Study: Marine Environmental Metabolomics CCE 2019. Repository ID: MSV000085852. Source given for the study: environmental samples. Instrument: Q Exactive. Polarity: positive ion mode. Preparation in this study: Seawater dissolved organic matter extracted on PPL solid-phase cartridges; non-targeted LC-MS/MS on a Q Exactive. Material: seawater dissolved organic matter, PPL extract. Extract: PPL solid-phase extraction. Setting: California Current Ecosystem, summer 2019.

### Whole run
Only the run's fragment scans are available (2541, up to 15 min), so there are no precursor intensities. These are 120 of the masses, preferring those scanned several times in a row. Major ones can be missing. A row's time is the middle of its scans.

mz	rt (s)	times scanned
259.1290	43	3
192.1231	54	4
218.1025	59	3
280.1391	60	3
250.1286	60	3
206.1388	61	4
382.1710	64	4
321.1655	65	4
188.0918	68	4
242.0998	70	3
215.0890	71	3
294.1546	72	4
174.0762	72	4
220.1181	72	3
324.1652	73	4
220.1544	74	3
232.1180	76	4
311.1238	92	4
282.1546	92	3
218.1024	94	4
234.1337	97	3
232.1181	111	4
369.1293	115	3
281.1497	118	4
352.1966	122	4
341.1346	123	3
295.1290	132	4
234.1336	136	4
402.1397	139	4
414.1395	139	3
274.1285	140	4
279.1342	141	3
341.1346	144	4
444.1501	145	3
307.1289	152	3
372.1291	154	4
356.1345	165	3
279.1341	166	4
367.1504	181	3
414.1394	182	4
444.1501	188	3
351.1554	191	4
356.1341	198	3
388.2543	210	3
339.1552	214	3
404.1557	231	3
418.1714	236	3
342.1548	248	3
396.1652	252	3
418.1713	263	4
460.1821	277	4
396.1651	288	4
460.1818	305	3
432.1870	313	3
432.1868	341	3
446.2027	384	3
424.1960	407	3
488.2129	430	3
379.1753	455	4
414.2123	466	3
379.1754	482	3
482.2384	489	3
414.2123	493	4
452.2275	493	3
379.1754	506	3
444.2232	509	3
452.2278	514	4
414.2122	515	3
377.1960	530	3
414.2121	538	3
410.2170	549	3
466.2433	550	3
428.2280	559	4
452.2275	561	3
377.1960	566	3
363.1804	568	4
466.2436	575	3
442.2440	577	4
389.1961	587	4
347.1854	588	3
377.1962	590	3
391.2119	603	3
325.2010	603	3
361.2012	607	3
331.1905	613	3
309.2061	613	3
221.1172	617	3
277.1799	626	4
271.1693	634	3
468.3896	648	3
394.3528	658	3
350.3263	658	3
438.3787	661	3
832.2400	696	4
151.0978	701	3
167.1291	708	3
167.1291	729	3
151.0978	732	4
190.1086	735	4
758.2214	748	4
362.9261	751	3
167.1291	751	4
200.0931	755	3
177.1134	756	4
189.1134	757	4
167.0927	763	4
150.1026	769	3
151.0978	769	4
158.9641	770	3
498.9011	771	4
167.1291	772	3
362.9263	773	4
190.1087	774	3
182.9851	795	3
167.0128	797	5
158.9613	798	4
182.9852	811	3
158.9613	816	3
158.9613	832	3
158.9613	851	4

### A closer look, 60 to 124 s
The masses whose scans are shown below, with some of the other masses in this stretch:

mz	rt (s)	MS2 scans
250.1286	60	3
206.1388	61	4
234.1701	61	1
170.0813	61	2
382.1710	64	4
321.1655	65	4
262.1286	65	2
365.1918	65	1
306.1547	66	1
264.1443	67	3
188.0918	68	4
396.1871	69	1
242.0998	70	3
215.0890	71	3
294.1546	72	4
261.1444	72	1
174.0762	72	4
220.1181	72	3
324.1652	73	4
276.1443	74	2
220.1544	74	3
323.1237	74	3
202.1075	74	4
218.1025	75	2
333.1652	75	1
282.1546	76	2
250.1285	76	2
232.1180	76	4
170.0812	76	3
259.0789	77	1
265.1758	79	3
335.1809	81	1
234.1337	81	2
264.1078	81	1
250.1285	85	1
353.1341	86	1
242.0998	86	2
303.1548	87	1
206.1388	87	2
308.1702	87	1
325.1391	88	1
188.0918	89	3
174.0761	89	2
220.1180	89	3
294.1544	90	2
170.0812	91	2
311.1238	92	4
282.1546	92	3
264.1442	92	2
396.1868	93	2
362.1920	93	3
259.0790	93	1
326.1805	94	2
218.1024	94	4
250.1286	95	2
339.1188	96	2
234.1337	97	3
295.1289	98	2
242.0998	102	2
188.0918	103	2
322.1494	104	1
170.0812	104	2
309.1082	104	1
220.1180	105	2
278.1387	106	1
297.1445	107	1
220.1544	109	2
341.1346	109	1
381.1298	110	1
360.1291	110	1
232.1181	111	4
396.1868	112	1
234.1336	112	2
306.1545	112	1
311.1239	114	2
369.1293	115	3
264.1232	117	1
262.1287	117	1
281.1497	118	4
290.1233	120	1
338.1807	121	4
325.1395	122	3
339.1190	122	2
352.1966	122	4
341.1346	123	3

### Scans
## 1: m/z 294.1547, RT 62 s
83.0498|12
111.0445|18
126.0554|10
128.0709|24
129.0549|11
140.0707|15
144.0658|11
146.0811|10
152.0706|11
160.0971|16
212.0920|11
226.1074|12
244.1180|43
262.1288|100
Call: C12H24NO7+; most likely C12H23NO7 as [M+H]+. No structure assigned. Class: Organooxygen compounds.
Peak formulas, by exact mass: m/z 83.0498 C5H7O+ | m/z 111.0445 C6H7O2+ | m/z 126.0554 C6H8NO2+ | m/z 128.0709 C6H10NO2+ | m/z 129.0549 C6H9O3+ | m/z 140.0707 C7H10NO2+ | m/z 144.0658 C6H10NO3+ | m/z 146.0811 C6H12NO3+ | m/z 152.0706 C8H10NO2+ | m/z 160.0971 C7H14NO3+ | m/z 212.0920 C10H14NO4+ | m/z 226.1074 C11H16NO4+ | m/z 244.1180 C11H18NO5+ | m/z 262.1288 C11H20NO6+

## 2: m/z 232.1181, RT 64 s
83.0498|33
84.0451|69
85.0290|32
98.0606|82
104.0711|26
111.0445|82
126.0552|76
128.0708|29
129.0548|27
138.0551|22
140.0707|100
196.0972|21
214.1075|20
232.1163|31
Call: The ion is C10H18NO5+.
Peak formulas, by exact mass: m/z 83.0498 C5H7O+ | m/z 84.0451 C4H6NO+ | m/z 85.0290 C4H5O2+ | m/z 98.0606 C5H8NO+ | m/z 104.0711 C4H10NO2+ | m/z 111.0445 C6H7O2+ | m/z 126.0552 C6H8NO2+ | m/z 128.0708 C6H10NO2+ | m/z 129.0548 C6H9O3+ | m/z 138.0551 C7H8NO2+ | m/z 140.0707 C7H10NO2+ | m/z 196.0972 C10H14NO3+ | m/z 214.1075 C10H16NO4+ | m/z 232.1163 precursor

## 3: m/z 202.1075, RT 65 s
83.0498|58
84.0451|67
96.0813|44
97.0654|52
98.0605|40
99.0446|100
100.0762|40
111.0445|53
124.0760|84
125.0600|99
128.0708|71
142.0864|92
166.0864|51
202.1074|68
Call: The ion is C9H16NO4+.
Peak formulas, by exact mass: m/z 83.0498 C5H7O+ | m/z 84.0451 C4H6NO+ | m/z 96.0813 C6H10N+ | m/z 97.0654 C6H9O+ | m/z 98.0605 C5H8NO+ | m/z 99.0446 C5H7O2+ | m/z 100.0762 C5H10NO+ | m/z 111.0445 C6H7O2+ | m/z 124.0760 C7H10NO+ | m/z 125.0600 C7H9O2+ | m/z 128.0708 C6H10NO2+ | m/z 142.0864 C7H12NO2+ | m/z 166.0864 C9H12NO2+ | m/z 202.1074 precursor

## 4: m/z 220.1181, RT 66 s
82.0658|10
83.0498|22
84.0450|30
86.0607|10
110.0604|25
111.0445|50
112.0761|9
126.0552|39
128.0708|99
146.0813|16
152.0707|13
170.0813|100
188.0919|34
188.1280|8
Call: The ion is C9H18NO5+. Class: Organooxygen compounds.
Peak formulas, by exact mass: m/z 82.0658 C5H8N+ | m/z 83.0498 C5H7O+ | m/z 84.0450 C4H6NO+ | m/z 86.0607 C4H8NO+ | m/z 110.0604 C6H8NO+ | m/z 111.0445 C6H7O2+ | m/z 112.0761 C6H10NO+ | m/z 126.0552 C6H8NO2+ | m/z 128.0708 C6H10NO2+ | m/z 146.0813 C6H12NO3+ | m/z 152.0707 C8H10NO2+ | m/z 170.0813 C8H12NO3+ | m/z 188.0919 C8H14NO4+

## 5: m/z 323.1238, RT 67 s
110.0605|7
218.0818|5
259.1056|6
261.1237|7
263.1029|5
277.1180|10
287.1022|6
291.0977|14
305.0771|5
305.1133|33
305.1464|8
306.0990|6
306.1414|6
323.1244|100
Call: The ion is C15H19N2O6+.
Peak formulas, by exact mass: m/z 110.0605 C6H8NO+ | m/z 218.0818 C12H12NO3+ | m/z 259.1056 C11H17NO6+• | m/z 261.1237 C14H17N2O3+ | m/z 263.1029 C13H15N2O4+ | m/z 277.1180 C14H17N2O4+ | m/z 287.1022 C15H15N2O4+ | m/z 291.0977 C14H15N2O5+ | m/z 305.1133 C15H17N2O5+ | m/z 306.0990 C15H16NO6+ | m/z 323.1244 precursor

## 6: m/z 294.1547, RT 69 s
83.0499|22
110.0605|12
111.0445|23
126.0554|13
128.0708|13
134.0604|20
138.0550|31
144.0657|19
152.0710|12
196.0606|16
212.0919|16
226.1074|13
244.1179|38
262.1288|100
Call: C12H24NO7+; most likely C12H23NO7 as [M+H]+. No structure assigned. Class: Organooxygen compounds.
Peak formulas, by exact mass: m/z 83.0499 C5H7O+ | m/z 110.0605 C6H8NO+ | m/z 111.0445 C6H7O2+ | m/z 126.0554 C6H8NO2+ | m/z 128.0708 C6H10NO2+ | m/z 134.0604 C8H8NO+ | m/z 138.0550 C7H8NO2+ | m/z 144.0657 C6H10NO3+ | m/z 152.0710 C8H10NO2+ | m/z 196.0606 C9H10NO4+ | m/z 212.0919 C10H14NO4+ | m/z 226.1074 C11H16NO4+ | m/z 244.1179 C11H18NO5+ | m/z 262.1288 C11H20NO6+

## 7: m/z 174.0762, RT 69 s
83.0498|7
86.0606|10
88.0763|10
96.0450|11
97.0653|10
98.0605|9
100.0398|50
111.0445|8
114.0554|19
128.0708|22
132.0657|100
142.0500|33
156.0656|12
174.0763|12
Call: C7H12NO4+; most likely C7H11NO4 as [M+H]+. No structure assigned.
Peak formulas, by exact mass: m/z 83.0498 C5H7O+ | m/z 86.0606 C4H8NO+ | m/z 88.0763 C4H10NO+ | m/z 96.0450 C5H6NO+ | m/z 97.0653 C6H9O+ | m/z 98.0605 C5H8NO+ | m/z 100.0398 C4H6NO2+ | m/z 111.0445 C6H7O2+ | m/z 114.0554 C5H8NO2+ | m/z 128.0708 C6H10NO2+ | m/z 132.0657 C5H10NO3+ | m/z 142.0500 C6H8NO3+ | m/z 156.0656 C7H10NO3+ | m/z 174.0763 precursor

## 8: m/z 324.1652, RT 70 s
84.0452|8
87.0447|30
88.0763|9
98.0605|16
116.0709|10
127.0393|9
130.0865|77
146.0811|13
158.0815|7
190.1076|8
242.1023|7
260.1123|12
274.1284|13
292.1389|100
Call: C13H26NO8+; most likely C13H25NO8 as [M+H]+. No structure assigned. Class: Organooxygen compounds.
Peak formulas, by exact mass: m/z 84.0452 C4H6NO+ | m/z 87.0447 C4H7O2+ | m/z 88.0763 C4H10NO+ | m/z 98.0605 C5H8NO+ | m/z 116.0709 C5H10NO2+ | m/z 127.0393 C6H7O3+ | m/z 130.0865 C6H12NO2+ | m/z 146.0811 C6H12NO3+ | m/z 158.0815 C7H12NO3+ | m/z 190.1076 C8H16NO4+ | m/z 242.1023 C11H16NO5+ | m/z 274.1284 C12H20NO6+ | m/z 292.1389 C12H22NO7+

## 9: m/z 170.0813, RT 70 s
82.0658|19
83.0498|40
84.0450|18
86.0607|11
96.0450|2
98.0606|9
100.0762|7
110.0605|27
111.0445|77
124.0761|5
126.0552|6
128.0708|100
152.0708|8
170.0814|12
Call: The ion is C8H12NO3+. Possibly formed in the source.
Peak formulas, by exact mass: m/z 82.0658 C5H8N+ | m/z 83.0498 C5H7O+ | m/z 84.0450 C4H6NO+ | m/z 86.0607 C4H8NO+ | m/z 98.0606 C5H8NO+ | m/z 100.0762 C5H10NO+ | m/z 110.0605 C6H8NO+ | m/z 111.0445 C6H7O2+ | m/z 124.0761 C7H10NO+ | m/z 126.0552 C6H8NO2+ | m/z 128.0708 C6H10NO2+ | m/z 152.0708 C8H10NO2+ | m/z 170.0814 precursor

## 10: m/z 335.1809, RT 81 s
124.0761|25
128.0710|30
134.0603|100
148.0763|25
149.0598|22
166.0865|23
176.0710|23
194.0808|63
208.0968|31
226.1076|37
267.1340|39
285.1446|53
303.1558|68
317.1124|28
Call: Neutral losses: CH4O to 303.1558. Low-mass fragments fit 128.0710 C6H10NO2+, 124.0761 C7H10NO+.

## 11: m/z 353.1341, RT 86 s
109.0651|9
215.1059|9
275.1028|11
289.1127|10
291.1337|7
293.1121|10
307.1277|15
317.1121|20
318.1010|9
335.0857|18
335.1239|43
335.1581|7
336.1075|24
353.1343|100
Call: Ion formula probably C16H21N2O7+. This scan alone may not settle the call.
Peak formulas, by exact mass: m/z 109.0651 C7H9O+ | m/z 275.1028 C14H15N2O4+ | m/z 291.1337 C15H19N2O4+ | m/z 335.1239 C16H19N2O6+ | m/z 336.1075 C16H18NO7+ | m/z 353.1343 precursor

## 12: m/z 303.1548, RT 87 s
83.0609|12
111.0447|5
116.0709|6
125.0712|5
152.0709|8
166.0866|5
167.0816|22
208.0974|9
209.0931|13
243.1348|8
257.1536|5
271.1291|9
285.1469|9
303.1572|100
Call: Ion formula probably C13H23N2O6+.
Peak formulas, by exact mass: m/z 83.0609 C4H7N2+ | m/z 111.0447 C6H7O2+ | m/z 116.0709 C5H10NO2+ | m/z 125.0712 C6H9N2O+ | m/z 152.0709 C8H10NO2+ | m/z 166.0866 C9H12NO2+ | m/z 167.0816 C8H11N2O2+ | m/z 208.0974 C11H14NO3+ | m/z 209.0931 C10H13N2O3+ | m/z 243.1348 C11H19N2O4+ | m/z 271.1291 C12H19N2O5+ | m/z 303.1572 precursor

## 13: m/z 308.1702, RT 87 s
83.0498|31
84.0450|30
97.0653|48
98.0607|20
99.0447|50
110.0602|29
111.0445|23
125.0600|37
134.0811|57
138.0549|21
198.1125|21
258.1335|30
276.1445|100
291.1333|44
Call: C13H26NO7+; most likely C13H25NO7 as [M+H]+. No structure assigned. This scan alone may not settle the call.
Peak formulas, by exact mass: m/z 83.0498 C5H7O+ | m/z 84.0450 C4H6NO+ | m/z 97.0653 C6H9O+ | m/z 98.0607 C5H8NO+ | m/z 99.0447 C5H7O2+ | m/z 110.0602 C6H8NO+ | m/z 111.0445 C6H7O2+ | m/z 125.0600 C7H9O2+ | m/z 134.0811 C5H12NO3+ | m/z 138.0549 C7H8NO2+ | m/z 198.1125 C10H16NO3+ | m/z 258.1335 C12H20NO5+ | m/z 276.1445 C12H22NO6+

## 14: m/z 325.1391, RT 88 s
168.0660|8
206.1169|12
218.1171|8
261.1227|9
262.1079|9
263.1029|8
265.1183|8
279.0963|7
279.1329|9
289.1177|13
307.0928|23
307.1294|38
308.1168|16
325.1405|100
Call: C15H21N2O6+; most likely C15H20N2O6 as [M+H]+. No structure assigned.
Peak formulas, by exact mass: m/z 168.0660 C8H10NO3+ | m/z 262.1079 C14H16NO4+ | m/z 263.1029 C13H15N2O4+ | m/z 265.1183 C13H17N2O4+ | m/z 307.1294 C15H19N2O5+ | m/z 325.1405 precursor

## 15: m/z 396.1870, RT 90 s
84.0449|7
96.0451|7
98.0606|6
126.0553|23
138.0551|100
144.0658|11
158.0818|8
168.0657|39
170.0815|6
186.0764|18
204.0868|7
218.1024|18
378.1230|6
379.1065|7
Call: Tentatively COC1OC(C)C(OC2OC(CO)C(O)C(OC)C2NC(C)=O)C(O)C1O or a related isomer (C16H29NO10, [M+H]+). Class: Organooxygen compounds.
Peak formulas, by exact mass: m/z 84.0449 C4H6NO+ | m/z 96.0451 C5H6NO+ | m/z 98.0606 C5H8NO+ | m/z 126.0553 C6H8NO2+ | m/z 138.0551 C7H8NO2+ | m/z 144.0658 C6H10NO3+ | m/z 158.0818 C7H12NO3+ | m/z 168.0657 C8H10NO3+ | m/z 170.0815 C8H12NO3+ | m/z 186.0764 C8H12NO4+ | m/z 204.0868 C8H14NO5+ | m/z 218.1024 C9H16NO5+

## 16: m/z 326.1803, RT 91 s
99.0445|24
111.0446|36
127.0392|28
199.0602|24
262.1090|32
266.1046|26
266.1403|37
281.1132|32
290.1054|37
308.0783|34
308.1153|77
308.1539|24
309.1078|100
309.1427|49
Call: Ion formula probably C13H28NO8+. This ion alone may not settle the call.

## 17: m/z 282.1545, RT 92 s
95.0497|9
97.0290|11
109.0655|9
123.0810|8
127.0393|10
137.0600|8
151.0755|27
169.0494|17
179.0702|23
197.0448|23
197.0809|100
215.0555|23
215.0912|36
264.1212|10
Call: Ion formula probably C11H24NO7+.
Peak formulas, by exact mass: m/z 95.0497 C6H7O+ | m/z 97.0290 C5H5O2+ | m/z 109.0655 C7H9O+ | m/z 123.0810 C8H11O+ | m/z 127.0393 C6H7O3+ | m/z 137.0600 C8H9O2+ | m/z 151.0755 C9H11O2+ | m/z 169.0494 C8H9O4+ | m/z 179.0702 C10H11O3+ | m/z 197.0809 C10H13O4+ | m/z 215.0912 C10H15O5+

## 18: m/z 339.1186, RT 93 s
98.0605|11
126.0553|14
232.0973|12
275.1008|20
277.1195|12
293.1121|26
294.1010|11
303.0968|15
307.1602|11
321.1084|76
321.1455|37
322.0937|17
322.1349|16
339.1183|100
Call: C15H19N2O7+; most likely C15H18N2O7 as [M+H]+. No structure assigned.
Peak formulas, by exact mass: m/z 98.0605 C5H8NO+ | m/z 126.0553 C6H8NO2+ | m/z 232.0973 C13H14NO3+ | m/z 275.1008 C11H17NO7+• | m/z 277.1195 C14H17N2O4+ | m/z 321.1084 C15H17N2O6+ | m/z 322.0937 C15H16NO7+ | m/z 339.1183 precursor

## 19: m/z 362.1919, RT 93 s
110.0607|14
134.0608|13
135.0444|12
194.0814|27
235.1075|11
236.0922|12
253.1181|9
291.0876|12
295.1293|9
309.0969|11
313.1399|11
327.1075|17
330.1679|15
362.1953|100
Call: Low-mass fragments fit 110.0607 C6H8NO+.

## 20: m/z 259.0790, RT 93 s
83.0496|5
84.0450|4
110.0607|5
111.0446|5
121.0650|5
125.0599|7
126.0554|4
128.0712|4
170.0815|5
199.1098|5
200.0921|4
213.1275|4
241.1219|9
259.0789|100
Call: The ion is C9H16NaO7+. This ion alone may not settle the call.

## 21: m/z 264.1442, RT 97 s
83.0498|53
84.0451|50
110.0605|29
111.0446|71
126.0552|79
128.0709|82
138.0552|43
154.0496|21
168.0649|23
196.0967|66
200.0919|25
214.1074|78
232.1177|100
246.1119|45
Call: C11H22NO6+; most likely C11H21NO6 as [M+H]+. No structure assigned. Class: Organooxygen compounds.
Peak formulas, by exact mass: m/z 83.0498 C5H7O+ | m/z 84.0451 C4H6NO+ | m/z 110.0605 C6H8NO+ | m/z 111.0446 C6H7O2+ | m/z 126.0552 C6H8NO2+ | m/z 128.0709 C6H10NO2+ | m/z 138.0552 C7H8NO2+ | m/z 196.0967 C10H14NO3+ | m/z 200.0919 C9H14NO4+ | m/z 214.1074 C10H16NO4+ | m/z 232.1177 C10H18NO5+

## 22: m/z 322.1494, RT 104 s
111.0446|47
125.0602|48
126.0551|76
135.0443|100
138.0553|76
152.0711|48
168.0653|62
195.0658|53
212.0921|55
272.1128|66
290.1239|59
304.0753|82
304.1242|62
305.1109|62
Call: C13H24NO8+; most likely C13H23NO8 as [M+H]+. No structure assigned. This scan alone may not settle the call.
Peak formulas, by exact mass: m/z 111.0446 C6H7O2+ | m/z 125.0602 C7H9O2+ | m/z 126.0551 C6H8NO2+ | m/z 135.0443 C8H7O2+ | m/z 138.0553 C7H8NO2+ | m/z 152.0711 C8H10NO2+ | m/z 168.0653 C8H10NO3+ | m/z 195.0658 C10H11O4+ | m/z 212.0921 C10H14NO4+ | m/z 272.1128 C12H18NO6+ | m/z 290.1239 C12H20NO7+

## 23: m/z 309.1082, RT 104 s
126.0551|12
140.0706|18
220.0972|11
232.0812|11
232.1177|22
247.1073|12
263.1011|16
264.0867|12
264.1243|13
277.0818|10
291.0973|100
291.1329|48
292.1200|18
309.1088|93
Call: C14H17N2O6+; most likely C14H16N2O6 as [M+H]+. No structure assigned. This scan alone may not settle the call.
Peak formulas, by exact mass: m/z 126.0551 C6H8NO2+ | m/z 140.0706 C7H10NO2+ | m/z 220.0972 C12H14NO3+ | m/z 232.0812 C9H14NO6+ | m/z 264.0867 C13H14NO5+ | m/z 277.0818 C13H13N2O5+ | m/z 291.0973 C14H15N2O5+ | m/z 309.1088 precursor

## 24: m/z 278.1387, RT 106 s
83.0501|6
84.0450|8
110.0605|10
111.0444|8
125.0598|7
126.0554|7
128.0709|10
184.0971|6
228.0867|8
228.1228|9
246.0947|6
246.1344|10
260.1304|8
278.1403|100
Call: The ion is C15H20NO4+.
Peak formulas, by exact mass: m/z 83.0501 C5H7O+ | m/z 84.0450 C4H6NO+ | m/z 110.0605 C6H8NO+ | m/z 111.0444 C6H7O2+ | m/z 125.0598 C7H9O2+ | m/z 126.0554 C6H8NO2+ | m/z 128.0709 C6H10NO2+ | m/z 184.0971 C9H14NO3+ | m/z 228.1228 C11H18NO4+ | m/z 278.1403 precursor

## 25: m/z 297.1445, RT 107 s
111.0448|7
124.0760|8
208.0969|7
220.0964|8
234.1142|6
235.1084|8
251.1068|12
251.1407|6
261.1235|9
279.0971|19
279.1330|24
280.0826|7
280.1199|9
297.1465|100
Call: Ion formula probably C14H21N2O5+.
Peak formulas, by exact mass: m/z 111.0448 C6H7O2+ | m/z 124.0760 C7H10NO+ | m/z 208.0969 C11H14NO3+ | m/z 220.0964 C12H14NO3+ | m/z 235.1084 C12H15N2O3+ | m/z 251.1407 C13H19N2O3+ | m/z 261.1235 C14H17N2O3+ | m/z 280.1199 C14H18NO5+ | m/z 297.1465 precursor

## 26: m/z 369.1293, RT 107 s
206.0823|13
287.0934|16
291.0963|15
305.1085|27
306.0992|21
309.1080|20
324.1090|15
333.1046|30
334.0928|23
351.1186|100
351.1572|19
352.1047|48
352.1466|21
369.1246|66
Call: Neutral losses: NH3 to 352.1047, H2O to 351.1186, H2O + NH3 to 334.0928, C2H4O2 to 309.1080.

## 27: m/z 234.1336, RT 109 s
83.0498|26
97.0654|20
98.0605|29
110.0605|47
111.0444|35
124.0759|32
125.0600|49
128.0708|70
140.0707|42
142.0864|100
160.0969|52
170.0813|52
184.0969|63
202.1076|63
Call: Tentatively N-(4-hydroxy-2,5-dimethoxy-6-methyloxan-3-yl)acetamide, COC1OC(C)C(OC)C(O)C1NC(C)=O or a related isomer (C10H19NO5, [M+H]+). Class: Organooxygen compounds.
Peak formulas, by exact mass: m/z 83.0498 C5H7O+ | m/z 97.0654 C6H9O+ | m/z 98.0605 C5H8NO+ | m/z 110.0605 C6H8NO+ | m/z 111.0444 C6H7O2+ | m/z 124.0759 C7H10NO+ | m/z 125.0600 C7H9O2+ | m/z 128.0708 C6H10NO2+ | m/z 140.0707 C7H10NO2+ | m/z 142.0864 C7H12NO2+ | m/z 160.0969 C7H14NO3+ | m/z 170.0813 C8H12NO3+ | m/z 184.0969 C9H14NO3+ | m/z 202.1076 C9H16NO4+

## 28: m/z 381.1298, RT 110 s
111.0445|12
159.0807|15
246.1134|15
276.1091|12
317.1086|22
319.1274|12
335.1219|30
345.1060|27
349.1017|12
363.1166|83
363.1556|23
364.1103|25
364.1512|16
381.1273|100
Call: Low-mass fragments fit 111.0445 C6H7O2+.

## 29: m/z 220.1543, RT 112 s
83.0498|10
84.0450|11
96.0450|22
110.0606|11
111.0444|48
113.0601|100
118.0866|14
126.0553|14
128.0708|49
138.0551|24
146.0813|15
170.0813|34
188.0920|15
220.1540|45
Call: C10H22NO4+; most likely C10H21NO4 as [M+H]+. No structure assigned.
Peak formulas, by exact mass: m/z 83.0498 C5H7O+ | m/z 84.0450 C4H6NO+ | m/z 96.0450 C5H6NO+ | m/z 110.0606 C6H8NO+ | m/z 111.0444 C6H7O2+ | m/z 113.0601 C6H9O2+ | m/z 118.0866 C5H12NO2+ | m/z 146.0813 C6H12NO3+ | m/z 220.1540 precursor

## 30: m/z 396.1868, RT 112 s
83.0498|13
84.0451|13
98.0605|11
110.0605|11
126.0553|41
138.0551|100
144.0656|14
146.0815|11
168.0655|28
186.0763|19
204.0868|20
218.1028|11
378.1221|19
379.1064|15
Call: Tentatively COC1OC(C)C(OC2OC(CO)C(O)C(OC)C2NC(C)=O)C(O)C1O or a related isomer (C16H29NO10, [M+H]+). Class: Organooxygen compounds.
Peak formulas, by exact mass: m/z 83.0498 C5H7O+ | m/z 84.0451 C4H6NO+ | m/z 98.0605 C5H8NO+ | m/z 110.0605 C6H8NO+ | m/z 126.0553 C6H8NO2+ | m/z 138.0551 C7H8NO2+ | m/z 144.0656 C6H10NO3+ | m/z 146.0815 C6H12NO3+ | m/z 168.0655 C8H10NO3+ | m/z 186.0763 C8H12NO4+ | m/z 204.0868 C8H14NO5+ | m/z 218.1028 C9H16NO5+

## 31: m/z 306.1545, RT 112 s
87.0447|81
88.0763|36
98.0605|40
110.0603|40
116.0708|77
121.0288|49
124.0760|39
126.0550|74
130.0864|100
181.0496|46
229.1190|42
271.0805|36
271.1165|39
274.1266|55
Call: Ion formula probably C13H24NO7+. Possibly formed in the source.
Peak formulas, by exact mass: m/z 87.0447 C4H7O2+ | m/z 88.0763 C4H10NO+ | m/z 98.0605 C5H8NO+ | m/z 110.0603 C6H8NO+ | m/z 116.0708 C5H10NO2+ | m/z 121.0288 C7H5O2+ | m/z 124.0760 C7H10NO+ | m/z 126.0550 C6H8NO2+ | m/z 130.0864 C6H12NO2+

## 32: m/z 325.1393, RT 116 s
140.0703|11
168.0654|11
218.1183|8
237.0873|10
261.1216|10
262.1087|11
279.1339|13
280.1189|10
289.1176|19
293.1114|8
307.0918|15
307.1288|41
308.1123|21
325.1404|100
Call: C15H21N2O6+; most likely C15H20N2O6 as [M+H]+. No structure assigned.
Peak formulas, by exact mass: m/z 140.0703 C7H10NO2+ | m/z 168.0654 C8H10NO3+ | m/z 218.1183 C13H16NO2+ | m/z 237.0873 C11H13N2O4+ | m/z 262.1087 C14H16NO4+ | m/z 279.1339 C14H19N2O4+ | m/z 280.1189 C14H18NO5+ | m/z 307.1288 C15H19N2O5+ | m/z 325.1404 precursor

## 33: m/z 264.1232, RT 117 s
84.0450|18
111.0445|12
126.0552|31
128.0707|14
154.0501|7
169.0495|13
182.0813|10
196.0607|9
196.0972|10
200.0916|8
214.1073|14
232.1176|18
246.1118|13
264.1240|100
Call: The ion is C14H18NO4+.
Peak formulas, by exact mass: m/z 84.0450 C4H6NO+ | m/z 111.0445 C6H7O2+ | m/z 126.0552 C6H8NO2+ | m/z 128.0707 C6H10NO2+ | m/z 154.0501 C7H8NO3+ | m/z 169.0495 C8H9O4+ | m/z 182.0813 C9H12NO3+ | m/z 196.0607 C9H10NO4+ | m/z 196.0972 C10H14NO3+ | m/z 200.0916 C9H14NO4+ | m/z 214.1073 C10H16NO4+ | m/z 264.1240 precursor

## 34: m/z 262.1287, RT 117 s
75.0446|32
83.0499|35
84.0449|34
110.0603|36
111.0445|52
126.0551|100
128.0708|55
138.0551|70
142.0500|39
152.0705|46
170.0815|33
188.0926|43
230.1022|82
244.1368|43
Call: The ion is C11H20NO6+.
Peak formulas, by exact mass: m/z 75.0446 C3H7O2+ | m/z 83.0499 C5H7O+ | m/z 84.0449 C4H6NO+ | m/z 110.0603 C6H8NO+ | m/z 111.0445 C6H7O2+ | m/z 126.0551 C6H8NO2+ | m/z 128.0708 C6H10NO2+ | m/z 138.0551 C7H8NO2+ | m/z 142.0500 C6H8NO3+ | m/z 152.0705 C8H10NO2+ | m/z 170.0815 C8H12NO3+ | m/z 188.0926 C8H14NO4+ | m/z 230.1022 C10H16NO5+

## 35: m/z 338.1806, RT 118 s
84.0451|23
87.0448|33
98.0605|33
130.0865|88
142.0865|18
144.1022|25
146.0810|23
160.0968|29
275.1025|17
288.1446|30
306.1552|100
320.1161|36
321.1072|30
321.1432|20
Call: C14H28NO8+; most likely C14H27NO8 as [M+H]+. No structure assigned. Class: Organooxygen compounds.
Peak formulas, by exact mass: m/z 84.0451 C4H6NO+ | m/z 87.0448 C4H7O2+ | m/z 98.0605 C5H8NO+ | m/z 130.0865 C6H12NO2+ | m/z 142.0865 C7H12NO2+ | m/z 144.1022 C7H14NO2+ | m/z 146.0810 C6H12NO3+ | m/z 160.0968 C7H14NO3+ | m/z 288.1446 C13H22NO6+ | m/z 306.1552 C13H24NO7+

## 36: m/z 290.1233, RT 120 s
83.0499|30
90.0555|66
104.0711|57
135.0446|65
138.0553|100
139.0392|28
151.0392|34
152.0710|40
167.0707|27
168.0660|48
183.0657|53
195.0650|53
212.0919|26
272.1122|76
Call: The ion is C12H20NO7+.
Peak formulas, by exact mass: m/z 83.0499 C5H7O+ | m/z 90.0555 C3H8NO2+ | m/z 104.0711 C4H10NO2+ | m/z 135.0446 C8H7O2+ | m/z 138.0553 C7H8NO2+ | m/z 139.0392 C7H7O3+ | m/z 151.0392 C8H7O3+ | m/z 152.0710 C8H10NO2+ | m/z 167.0707 C9H11O3+ | m/z 168.0660 C8H10NO3+ | m/z 183.0657 C9H11O4+ | m/z 195.0650 C10H11O4+ | m/z 212.0919 C10H14NO4+

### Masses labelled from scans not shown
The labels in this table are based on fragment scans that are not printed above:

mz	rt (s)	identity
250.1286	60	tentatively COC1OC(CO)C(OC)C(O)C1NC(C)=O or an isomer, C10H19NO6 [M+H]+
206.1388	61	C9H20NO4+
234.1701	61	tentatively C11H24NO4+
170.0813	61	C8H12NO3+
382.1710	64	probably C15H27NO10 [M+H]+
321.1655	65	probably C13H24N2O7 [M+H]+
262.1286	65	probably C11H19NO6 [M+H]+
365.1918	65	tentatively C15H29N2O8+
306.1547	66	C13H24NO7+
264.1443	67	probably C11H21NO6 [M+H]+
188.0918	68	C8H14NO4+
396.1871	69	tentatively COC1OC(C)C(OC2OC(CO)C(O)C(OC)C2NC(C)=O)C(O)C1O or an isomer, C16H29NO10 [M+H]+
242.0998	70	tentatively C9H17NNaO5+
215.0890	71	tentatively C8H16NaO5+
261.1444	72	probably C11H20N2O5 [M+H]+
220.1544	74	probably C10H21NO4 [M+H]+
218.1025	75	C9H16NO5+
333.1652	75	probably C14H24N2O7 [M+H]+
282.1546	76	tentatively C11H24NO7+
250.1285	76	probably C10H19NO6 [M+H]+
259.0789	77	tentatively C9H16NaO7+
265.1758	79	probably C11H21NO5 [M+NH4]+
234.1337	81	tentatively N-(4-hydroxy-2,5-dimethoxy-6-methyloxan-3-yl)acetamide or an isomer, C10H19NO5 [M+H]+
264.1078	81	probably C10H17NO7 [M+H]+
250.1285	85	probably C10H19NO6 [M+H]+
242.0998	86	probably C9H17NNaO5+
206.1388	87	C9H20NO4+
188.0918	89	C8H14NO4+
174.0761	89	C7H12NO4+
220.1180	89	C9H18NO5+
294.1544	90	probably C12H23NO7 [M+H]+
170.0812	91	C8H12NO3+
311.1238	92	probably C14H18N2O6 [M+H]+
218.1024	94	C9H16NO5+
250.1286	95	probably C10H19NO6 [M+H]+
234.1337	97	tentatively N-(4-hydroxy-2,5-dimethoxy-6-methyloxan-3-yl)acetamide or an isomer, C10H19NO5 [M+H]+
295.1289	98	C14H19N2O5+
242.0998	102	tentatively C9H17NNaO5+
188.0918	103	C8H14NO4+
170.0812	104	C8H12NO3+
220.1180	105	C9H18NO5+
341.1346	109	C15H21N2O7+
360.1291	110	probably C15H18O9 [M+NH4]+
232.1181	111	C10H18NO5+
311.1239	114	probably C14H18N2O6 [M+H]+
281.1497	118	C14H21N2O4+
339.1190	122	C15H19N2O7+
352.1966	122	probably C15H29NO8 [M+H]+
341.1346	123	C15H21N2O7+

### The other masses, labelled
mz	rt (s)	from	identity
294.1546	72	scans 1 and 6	probably C12H23NO7 [M+H]+
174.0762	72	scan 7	probably C7H11NO4 [M+H]+
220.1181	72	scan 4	C9H18NO5+
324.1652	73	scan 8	probably C13H25NO8 [M+H]+
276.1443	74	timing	probably [M+H-H2O]+ of the molecule that gives 294.1546 (C12H23NO7)
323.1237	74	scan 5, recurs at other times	C15H19N2O6+ (perhaps background, or a peak's tail)
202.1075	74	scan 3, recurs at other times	C9H16NO4+ (perhaps background, or a peak's tail)
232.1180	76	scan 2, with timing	probably [M+H-H2O]+ of the molecule that gives 250.1285 (C10H19NO6)
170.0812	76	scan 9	C8H12NO3+
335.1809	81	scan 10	no label
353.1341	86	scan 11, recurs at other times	tentatively C16H21N2O7+ (perhaps background, or a peak's tail)
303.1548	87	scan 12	tentatively C13H23N2O6+
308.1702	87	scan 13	probably C13H25NO7 [M+H]+
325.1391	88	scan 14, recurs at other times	probably C15H20N2O6 [M+H]+ (perhaps background, or a peak's tail)
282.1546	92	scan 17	tentatively C11H24NO7+
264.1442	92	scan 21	probably C11H21NO6 [M+H]+
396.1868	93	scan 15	tentatively COC1OC(C)C(OC2OC(CO)C(O)C(OC)C2NC(C)=O)C(O)C1O or an isomer, C16H29NO10 [M+H]+
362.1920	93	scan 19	no label
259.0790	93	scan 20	probably C9H16NaO7+
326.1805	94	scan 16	tentatively C13H28NO8+
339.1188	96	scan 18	probably C15H18N2O7 [M+H]+
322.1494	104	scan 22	probably C13H23NO8 [M+H]+
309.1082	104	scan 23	probably C14H16N2O6 [M+H]+
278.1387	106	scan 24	C15H20NO4+
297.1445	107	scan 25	tentatively C14H21N2O5+
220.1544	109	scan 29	probably C10H21NO4 [M+H]+
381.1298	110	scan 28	no label
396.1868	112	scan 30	tentatively COC1OC(C)C(OC2OC(CO)C(O)C(OC)C2NC(C)=O)C(O)C1O or an isomer, C16H29NO10 [M+H]+
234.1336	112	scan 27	tentatively N-(4-hydroxy-2,5-dimethoxy-6-methyloxan-3-yl)acetamide or an isomer, C10H19NO5 [M+H]+
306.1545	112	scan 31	tentatively C13H24NO7+
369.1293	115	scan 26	no label
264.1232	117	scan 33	C14H18NO4+
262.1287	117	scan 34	C11H20NO6+
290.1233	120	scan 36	C12H20NO7+
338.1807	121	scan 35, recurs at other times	probably C14H27NO8 [M+H]+ (perhaps background, or a peak's tail)
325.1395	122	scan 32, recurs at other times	probably C15H20N2O6 [M+H]+ (perhaps background, or a peak's tail)

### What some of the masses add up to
- At 72 s, 2 masses probably come from one molecule, C12H23NO7: 294.1546 [M+H]+ and 276.1443 [M+H-H2O]+.
- At 76 s, 2 masses probably come from one molecule, C10H19NO6: 250.1285 [M+H]+ and 232.1180 [M+H-H2O]+.